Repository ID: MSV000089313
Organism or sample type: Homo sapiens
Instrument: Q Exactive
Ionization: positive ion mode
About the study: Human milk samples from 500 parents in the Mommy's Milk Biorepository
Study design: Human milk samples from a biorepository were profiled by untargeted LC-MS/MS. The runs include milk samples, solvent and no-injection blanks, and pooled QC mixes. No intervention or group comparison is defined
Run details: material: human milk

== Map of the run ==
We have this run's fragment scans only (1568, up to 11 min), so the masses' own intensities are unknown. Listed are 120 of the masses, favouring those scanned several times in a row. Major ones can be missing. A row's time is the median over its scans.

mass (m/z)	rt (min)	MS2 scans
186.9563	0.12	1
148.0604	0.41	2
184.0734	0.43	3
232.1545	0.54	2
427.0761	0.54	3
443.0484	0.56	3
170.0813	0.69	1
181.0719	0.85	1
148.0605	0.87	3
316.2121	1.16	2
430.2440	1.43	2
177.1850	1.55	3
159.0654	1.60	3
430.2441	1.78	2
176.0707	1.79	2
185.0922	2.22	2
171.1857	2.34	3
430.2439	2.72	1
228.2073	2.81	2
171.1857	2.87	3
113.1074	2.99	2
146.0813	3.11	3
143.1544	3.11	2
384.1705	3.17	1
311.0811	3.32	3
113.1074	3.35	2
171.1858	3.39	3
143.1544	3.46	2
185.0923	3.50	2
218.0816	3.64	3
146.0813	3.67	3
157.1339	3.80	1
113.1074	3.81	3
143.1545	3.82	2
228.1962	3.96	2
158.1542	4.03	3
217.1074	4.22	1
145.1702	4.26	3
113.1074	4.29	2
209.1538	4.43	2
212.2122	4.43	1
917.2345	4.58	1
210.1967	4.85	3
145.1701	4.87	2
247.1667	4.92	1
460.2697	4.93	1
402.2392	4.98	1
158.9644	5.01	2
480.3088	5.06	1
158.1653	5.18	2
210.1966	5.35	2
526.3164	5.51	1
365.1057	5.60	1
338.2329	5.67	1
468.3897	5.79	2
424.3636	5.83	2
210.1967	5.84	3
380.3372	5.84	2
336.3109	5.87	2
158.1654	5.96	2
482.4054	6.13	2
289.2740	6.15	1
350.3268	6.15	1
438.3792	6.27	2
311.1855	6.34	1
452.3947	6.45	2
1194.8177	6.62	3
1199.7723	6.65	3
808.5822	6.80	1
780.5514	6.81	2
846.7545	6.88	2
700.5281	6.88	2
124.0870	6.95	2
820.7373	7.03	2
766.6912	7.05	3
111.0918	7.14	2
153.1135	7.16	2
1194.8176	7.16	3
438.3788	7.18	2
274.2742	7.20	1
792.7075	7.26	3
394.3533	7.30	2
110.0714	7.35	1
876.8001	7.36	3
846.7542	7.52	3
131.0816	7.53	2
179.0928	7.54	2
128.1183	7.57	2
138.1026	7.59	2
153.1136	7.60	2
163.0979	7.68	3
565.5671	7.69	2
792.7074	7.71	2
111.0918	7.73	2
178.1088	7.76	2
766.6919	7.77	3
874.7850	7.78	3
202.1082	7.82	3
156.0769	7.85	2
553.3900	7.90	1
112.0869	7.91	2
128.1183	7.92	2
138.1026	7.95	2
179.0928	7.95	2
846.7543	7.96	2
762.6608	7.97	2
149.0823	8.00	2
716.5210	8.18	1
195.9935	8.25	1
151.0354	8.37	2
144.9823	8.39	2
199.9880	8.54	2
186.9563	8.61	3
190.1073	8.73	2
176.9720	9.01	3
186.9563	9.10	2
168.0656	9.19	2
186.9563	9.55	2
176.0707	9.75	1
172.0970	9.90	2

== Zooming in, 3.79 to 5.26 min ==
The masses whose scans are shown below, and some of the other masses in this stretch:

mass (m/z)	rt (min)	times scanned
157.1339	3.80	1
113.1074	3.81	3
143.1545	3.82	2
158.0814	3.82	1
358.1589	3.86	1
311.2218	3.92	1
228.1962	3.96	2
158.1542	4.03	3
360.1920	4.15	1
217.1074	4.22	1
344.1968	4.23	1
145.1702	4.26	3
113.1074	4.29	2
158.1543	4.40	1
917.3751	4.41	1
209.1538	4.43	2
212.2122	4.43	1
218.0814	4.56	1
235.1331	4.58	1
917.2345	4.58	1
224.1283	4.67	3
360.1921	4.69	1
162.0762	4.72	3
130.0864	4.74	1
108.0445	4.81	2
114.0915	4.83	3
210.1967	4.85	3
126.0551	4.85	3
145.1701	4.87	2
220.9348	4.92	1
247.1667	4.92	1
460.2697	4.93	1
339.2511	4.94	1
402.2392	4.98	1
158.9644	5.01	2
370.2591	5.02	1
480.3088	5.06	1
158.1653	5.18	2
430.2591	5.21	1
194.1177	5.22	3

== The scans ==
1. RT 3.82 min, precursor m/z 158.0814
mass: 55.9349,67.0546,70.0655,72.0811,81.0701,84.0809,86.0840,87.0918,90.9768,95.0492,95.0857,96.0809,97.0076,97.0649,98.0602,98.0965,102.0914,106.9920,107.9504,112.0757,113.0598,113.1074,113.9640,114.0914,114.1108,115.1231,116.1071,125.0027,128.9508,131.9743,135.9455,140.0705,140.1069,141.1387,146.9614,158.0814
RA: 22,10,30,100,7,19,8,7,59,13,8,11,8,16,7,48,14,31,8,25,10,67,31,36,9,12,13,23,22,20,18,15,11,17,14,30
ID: C7H12NO3+; most likely C7H11NO3 as [M+H]+. No structure assigned.

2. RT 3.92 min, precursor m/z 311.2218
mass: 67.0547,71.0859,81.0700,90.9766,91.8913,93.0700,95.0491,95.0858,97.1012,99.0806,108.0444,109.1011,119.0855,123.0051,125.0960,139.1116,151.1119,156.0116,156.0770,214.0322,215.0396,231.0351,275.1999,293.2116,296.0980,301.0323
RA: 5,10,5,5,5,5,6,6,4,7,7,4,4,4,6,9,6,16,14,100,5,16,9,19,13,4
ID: Best ion formula, uncertain: C18H31O4+. Much of the strong signal is not assigned to this ion.

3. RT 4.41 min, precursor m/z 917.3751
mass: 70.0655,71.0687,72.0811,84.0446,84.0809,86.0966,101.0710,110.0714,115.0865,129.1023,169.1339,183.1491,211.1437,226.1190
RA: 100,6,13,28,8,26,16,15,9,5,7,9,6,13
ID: Fragments with one fitting formula: 169.1339 C9H17N2O+, 115.0865 C5H11N2O+, 110.0714 C5H8N3+, 101.0710 C4H9N2O+, 86.0966 C5H12N+, 84.0809 C5H10N+, 84.0446 C4H6NO+, 72.0811 C4H10N+, 70.0655 C4H8N+. Commonly read as 86.0966 (leucine or isoleucine immonium), 84.0446 (glutamate or glutamine fragment), 70.0655 (proline immonium), though other structures fit.

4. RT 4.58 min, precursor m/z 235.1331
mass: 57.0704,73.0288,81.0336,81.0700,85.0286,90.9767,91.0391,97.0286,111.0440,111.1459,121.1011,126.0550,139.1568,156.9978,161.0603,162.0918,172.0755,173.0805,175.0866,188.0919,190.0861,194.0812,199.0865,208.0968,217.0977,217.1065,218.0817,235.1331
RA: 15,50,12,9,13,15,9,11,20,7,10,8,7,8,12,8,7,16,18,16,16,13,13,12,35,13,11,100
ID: The ion is C14H19O3+.

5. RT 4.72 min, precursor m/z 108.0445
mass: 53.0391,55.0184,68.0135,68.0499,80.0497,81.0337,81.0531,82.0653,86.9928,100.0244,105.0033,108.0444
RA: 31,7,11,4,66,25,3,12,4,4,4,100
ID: The ion is C6H6NO+.
Annotated peaks: 108.0444 C6H6NO+ (precursor); 81.0337 C5H5O+ (loss of HCN); 80.0497 C5H6N+ (loss of CO); 68.0135 C3H2NO+ (loss of C3H4); 55.0184 C3H3O+ (loss of C3H3N); 53.0391 C4H5+ (loss of C2HNO)

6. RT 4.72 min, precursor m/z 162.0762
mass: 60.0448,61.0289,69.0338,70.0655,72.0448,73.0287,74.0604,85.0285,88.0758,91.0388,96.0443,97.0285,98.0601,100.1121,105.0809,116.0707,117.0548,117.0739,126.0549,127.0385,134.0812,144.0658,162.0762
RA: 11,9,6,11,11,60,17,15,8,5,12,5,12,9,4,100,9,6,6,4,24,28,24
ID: The ion is C6H12NO4+.
Annotated peaks: 162.0762 C6H12NO4+ (precursor); 144.0658 C6H10NO3+ (loss of H2O); 134.0812 C5H12NO3+ (loss of CO); 127.0385 C6H7O3+ (loss of H2O + NH3); 126.0549 C6H8NO2+ (loss of 2 H2O); 117.0548 C5H9O3+ (loss of CH3NO); 116.0707 C5H10NO2+ (loss of CH2O2); 98.0601 C5H8NO+ (loss of CH2O2 + H2O); 97.0285 C5H5O2+; 96.0443 C5H6NO+; 91.0388 C3H7O3+ (loss of C3H5NO); 88.0758 C4H10NO+ (loss of C2H2O3); 85.0285 C4H5O2+ (loss of C2H7NO2); 74.0604 C3H8NO+ (loss of C3H4O3); 73.0287 C3H5O2+ (loss of C3H7NO2); 72.0448 C3H6NO+ (loss of C3H6O3); 70.0655 C4H8N+ (loss of C2H4O4); 69.0338 C4H5O+ (loss of C2H7NO3); 61.0289 C2H5O2+ (loss of C4H7NO2); 60.0448 C2H6NO+ (loss of C4H6O3)

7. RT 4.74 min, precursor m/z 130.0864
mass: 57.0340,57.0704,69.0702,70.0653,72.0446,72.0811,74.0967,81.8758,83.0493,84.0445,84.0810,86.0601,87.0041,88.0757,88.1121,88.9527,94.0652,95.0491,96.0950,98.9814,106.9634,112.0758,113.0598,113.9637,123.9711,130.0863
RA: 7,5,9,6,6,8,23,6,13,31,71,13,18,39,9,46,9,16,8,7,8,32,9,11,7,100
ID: The ion is C6H12NO2+.
Annotated peaks: 130.0863 C6H12NO2+ (precursor); 113.0598 C6H9O2+ (loss of NH3); 112.0758 C6H10NO+ (loss of H2O); 95.0491 C6H7O+ (loss of H2O + NH3); 94.0652 C6H8N+ (loss of 2 H2O); 88.0757 C4H10NO+ (loss of C2H2O); 86.0601 C4H8NO+ (loss of C2H4O); 84.0810 C5H10N+ (loss of CH2O2); 84.0445 C4H6NO+ (loss of C2H6O); 83.0493 C5H7O+ (loss of CH5NO); 74.0967 C4H12N+ (loss of C2O2); 72.0811 C4H10N+ (loss of C2H2O2); 72.0446 C3H6NO+ (loss of C3H6O); 70.0653 C4H8N+ (loss of C2H4O2); 69.0702 C5H9+ (loss of CH3NO2); 57.0704 C4H9+ (loss of C2H3NO2); 57.0340 C3H5O+ (loss of C3H7NO)

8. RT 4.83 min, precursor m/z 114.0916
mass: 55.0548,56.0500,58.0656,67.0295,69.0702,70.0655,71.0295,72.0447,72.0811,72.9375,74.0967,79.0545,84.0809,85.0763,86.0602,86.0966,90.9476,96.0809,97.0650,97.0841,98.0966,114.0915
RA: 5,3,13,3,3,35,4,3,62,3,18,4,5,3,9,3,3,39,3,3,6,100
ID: The ion is C6H12NO+.
Annotated peaks: 114.0915 C6H12NO+ (precursor); 97.0650 C6H9O+ (loss of NH3); 96.0809 C6H10N+ (loss of H2O); 86.0966 C5H12N+ (loss of CO); 86.0602 C4H8NO+ (loss of C2H4); 84.0809 C5H10N+ (loss of CH2O); 79.0545 C6H7+ (loss of H2O + NH3); 72.0811 C4H10N+ (loss of C2H2O); 72.0447 C3H6NO+ (loss of C3H6); 70.0655 C4H8N+ (loss of C2H4O); 69.0702 C5H9+ (loss of CH3NO); 58.0656 C3H8N+ (loss of C3H4O); 56.0500 C3H6N+ (loss of C3H6O); 55.0548 C4H7+ (loss of C2H5NO)

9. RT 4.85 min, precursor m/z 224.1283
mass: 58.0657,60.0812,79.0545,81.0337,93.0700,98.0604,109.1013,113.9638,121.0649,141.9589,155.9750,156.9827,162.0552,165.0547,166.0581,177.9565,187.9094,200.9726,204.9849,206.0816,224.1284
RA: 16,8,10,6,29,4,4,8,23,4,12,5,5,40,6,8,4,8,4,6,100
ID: The ion is C12H18NO3+.
Annotated peaks: 224.1284 C12H18NO3+ (precursor); 165.0547 C9H9O3+ (loss of C3H9N); 162.0552 C9H8NO2+; 121.0649 C8H9O+ (loss of C4H9NO2); 109.1013 C8H13+ (loss of C4H5NO3); 98.0604 C5H8NO+ (loss of C7H10O2); 93.0700 C7H9+ (loss of C5H9NO3); 81.0337 C5H5O+ (loss of C7H13NO2); 79.0545 C6H7+ (loss of C6H11NO3); 60.0812 C3H10N+ (loss of C9H8O3); 58.0657 C3H8N+ (loss of C9H10O3)

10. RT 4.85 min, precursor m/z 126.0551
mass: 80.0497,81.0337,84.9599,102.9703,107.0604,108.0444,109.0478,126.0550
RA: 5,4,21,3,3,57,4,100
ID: C6H8NO2+; most likely C6H7NO2 as [M+H]+. No structure assigned. Class: Phenols.
Annotated peaks: 126.0550 C6H8NO2+ (precursor); 108.0444 C6H6NO+ (loss of H2O); 81.0337 C5H5O+ (loss of CH3NO); 80.0497 C5H6N+ (loss of CH2O2)
Possible structures for C6H7NO2 [M+H]+ (probability): 4-aminobenzene-1,3-diol, Nc1ccc(O)cc1O (0.11); 4-Aminocatechol, Nc1ccc(O)c(O)c1 (0.11); 3-aminobenzene-1,2-diol, Nc1cccc(O)c1O (0.07); 2-aminobenzene-1,3-diol, Nc1c(O)cccc1O (0.05); aminohydroquinone, Nc1cc(O)ccc1O (0.04); other (0.62)

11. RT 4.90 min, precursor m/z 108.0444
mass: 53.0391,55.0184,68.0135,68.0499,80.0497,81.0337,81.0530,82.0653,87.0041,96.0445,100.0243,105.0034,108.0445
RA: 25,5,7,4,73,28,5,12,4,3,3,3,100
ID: The ion is C6H6NO+.
Annotated peaks: 108.0445 C6H6NO+ (precursor); 81.0337 C5H5O+ (loss of HCN); 80.0497 C5H6N+ (loss of CO); 68.0135 C3H2NO+ (loss of C3H4); 55.0184 C3H3O+ (loss of C3H3N); 53.0391 C4H5+ (loss of C2HNO)

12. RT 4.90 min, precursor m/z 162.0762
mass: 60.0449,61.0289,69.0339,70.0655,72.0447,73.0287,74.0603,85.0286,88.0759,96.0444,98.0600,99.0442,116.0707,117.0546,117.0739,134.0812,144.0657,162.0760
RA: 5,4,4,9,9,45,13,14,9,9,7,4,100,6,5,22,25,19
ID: The ion is C6H12NO4+.
Annotated peaks: 162.0760 C6H12NO4+ (precursor); 144.0657 C6H10NO3+ (loss of H2O); 134.0812 C5H12NO3+ (loss of CO); 117.0546 C5H9O3+ (loss of CH3NO); 116.0707 C5H10NO2+ (loss of CH2O2); 99.0442 C5H7O2+ (loss of CH5NO2); 98.0600 C5H8NO+ (loss of CH2O2 + H2O); 96.0444 C5H6NO+; 88.0759 C4H10NO+ (loss of C2H2O3); 85.0286 C4H5O2+ (loss of C2H7NO2); 74.0603 C3H8NO+ (loss of C3H4O3); 73.0287 C3H5O2+ (loss of C3H7NO2); 72.0447 C3H6NO+ (loss of C3H6O3); 70.0655 C4H8N+ (loss of C2H4O4); 69.0339 C4H5O+ (loss of C2H7NO3); 61.0289 C2H5O2+ (loss of C4H7NO2); 60.0449 C2H6NO+ (loss of C4H6O3)

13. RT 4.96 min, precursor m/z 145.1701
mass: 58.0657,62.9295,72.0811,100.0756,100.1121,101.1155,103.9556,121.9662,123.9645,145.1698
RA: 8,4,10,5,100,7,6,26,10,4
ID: C8H21N2+; most likely C8H20N2 as [M+H]+. No structure assigned. Class: Organonitrogen compounds.
Annotated peaks: 145.1698 C8H21N2+ (precursor); 100.1121 C6H14N+ (loss of C2H7N); 72.0811 C4H10N+ (loss of C4H11N); 58.0657 C3H8N+ (loss of C5H13N)
Possible structures for C8H20N2 [M+H]+ (probability): N,N'-diethylbutane-1,4-diamine, CCNCCCCNCC (0.32); other (0.68)

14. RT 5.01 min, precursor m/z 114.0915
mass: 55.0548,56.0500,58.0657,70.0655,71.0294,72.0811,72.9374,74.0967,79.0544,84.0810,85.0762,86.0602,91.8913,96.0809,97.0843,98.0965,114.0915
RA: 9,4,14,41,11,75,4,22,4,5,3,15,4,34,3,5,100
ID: The ion is C6H12NO+.
Annotated peaks: 114.0915 C6H12NO+ (precursor); 96.0809 C6H10N+ (loss of H2O); 86.0602 C4H8NO+ (loss of C2H4); 84.0810 C5H10N+ (loss of CH2O); 79.0544 C6H7+ (loss of H2O + NH3); 72.0811 C4H10N+ (loss of C2H2O); 70.0655 C4H8N+ (loss of C2H4O); 58.0657 C3H8N+ (loss of C3H4O); 56.0500 C3H6N+ (loss of C3H6O); 55.0548 C4H7+ (loss of C2H5NO)

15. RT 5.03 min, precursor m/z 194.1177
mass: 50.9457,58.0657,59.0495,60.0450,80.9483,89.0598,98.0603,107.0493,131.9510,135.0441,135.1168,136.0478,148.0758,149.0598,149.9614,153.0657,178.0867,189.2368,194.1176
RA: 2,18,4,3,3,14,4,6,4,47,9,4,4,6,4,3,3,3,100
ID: The ion is C11H16NO2+.
Annotated peaks: 194.1176 C11H16NO2+ (precursor); 178.0867 C10H12NO2+ (loss of CH4); 149.0598 C9H9O2+ (loss of C2H7N); 148.0758 C9H10NO+ (loss of C2H6O); 135.1168 C10H15+ (loss of CHNO2); 135.0441 C8H7O2+ (loss of C3H9N); 107.0493 C7H7O+ (loss of C4H9NO); 98.0603 C5H8NO+ (loss of C6H8O); 60.0450 C2H6NO+ (loss of C9H10O); 59.0495 C3H7O+ (loss of C8H9NO); 58.0657 C3H8N+ (loss of C8H8O2)
Possible structures (probability): (3-carboxyphenyl)methyl-trimethylazanium, C[N+](C)(C)Cc1cccc(C(=O)O)c1 as [M]+ (0.22); (4-carboxyphenyl)methyl-trimethylazanium, C[N+](C)(C)Cc1ccc(C(=O)O)cc1 as [M]+ (0.17); 1,3-Benzodioxolylbutanamine, CCC(N)Cc1ccc2c(c1)OCO2 as [M+H]+ (0.11); C[N+](C)(C)CC(=O)c1ccc(O)cc1 as [M]+ (in silico) (0.03); other (0.47)

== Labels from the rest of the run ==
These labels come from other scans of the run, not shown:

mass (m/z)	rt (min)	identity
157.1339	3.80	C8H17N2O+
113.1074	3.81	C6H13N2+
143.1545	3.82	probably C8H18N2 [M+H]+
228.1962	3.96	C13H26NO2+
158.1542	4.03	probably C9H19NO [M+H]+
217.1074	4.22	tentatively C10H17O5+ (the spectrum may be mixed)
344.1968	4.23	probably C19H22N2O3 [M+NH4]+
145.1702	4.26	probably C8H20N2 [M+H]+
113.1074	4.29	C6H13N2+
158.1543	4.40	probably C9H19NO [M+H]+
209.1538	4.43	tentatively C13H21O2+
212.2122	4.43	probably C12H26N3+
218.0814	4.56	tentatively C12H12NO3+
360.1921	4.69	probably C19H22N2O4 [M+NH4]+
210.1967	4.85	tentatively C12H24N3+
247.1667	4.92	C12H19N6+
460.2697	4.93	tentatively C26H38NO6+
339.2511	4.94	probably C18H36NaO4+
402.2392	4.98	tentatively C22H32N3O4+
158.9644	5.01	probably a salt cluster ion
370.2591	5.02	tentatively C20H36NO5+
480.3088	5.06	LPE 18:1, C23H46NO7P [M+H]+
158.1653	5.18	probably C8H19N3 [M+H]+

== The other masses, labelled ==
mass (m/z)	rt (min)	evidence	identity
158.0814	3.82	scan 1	probably C7H11NO3 [M+H]+
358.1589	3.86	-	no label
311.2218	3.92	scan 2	tentatively C18H31O4+ (the spectrum may be mixed)
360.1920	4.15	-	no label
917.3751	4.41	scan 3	no label
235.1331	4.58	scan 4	probably C14H19O3+
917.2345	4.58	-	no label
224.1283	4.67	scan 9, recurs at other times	C12H18NO3+ (perhaps background, or a peak's tail)
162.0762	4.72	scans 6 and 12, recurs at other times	C6H12NO4+ (perhaps background, or a peak's tail)
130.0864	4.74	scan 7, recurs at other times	C6H12NO2+ (perhaps background, or a peak's tail)
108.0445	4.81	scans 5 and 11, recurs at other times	C6H6NO+ (perhaps background, or a peak's tail)
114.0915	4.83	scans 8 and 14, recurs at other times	C6H12NO+ (perhaps background, or a peak's tail)
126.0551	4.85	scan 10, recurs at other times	probably C6H7NO2 [M+H]+ (perhaps background, or a peak's tail)
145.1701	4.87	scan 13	probably C8H20N2 [M+H]+
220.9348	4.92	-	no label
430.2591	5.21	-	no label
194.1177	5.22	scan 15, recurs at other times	C11H16NO2+ (perhaps background, or a peak's tail)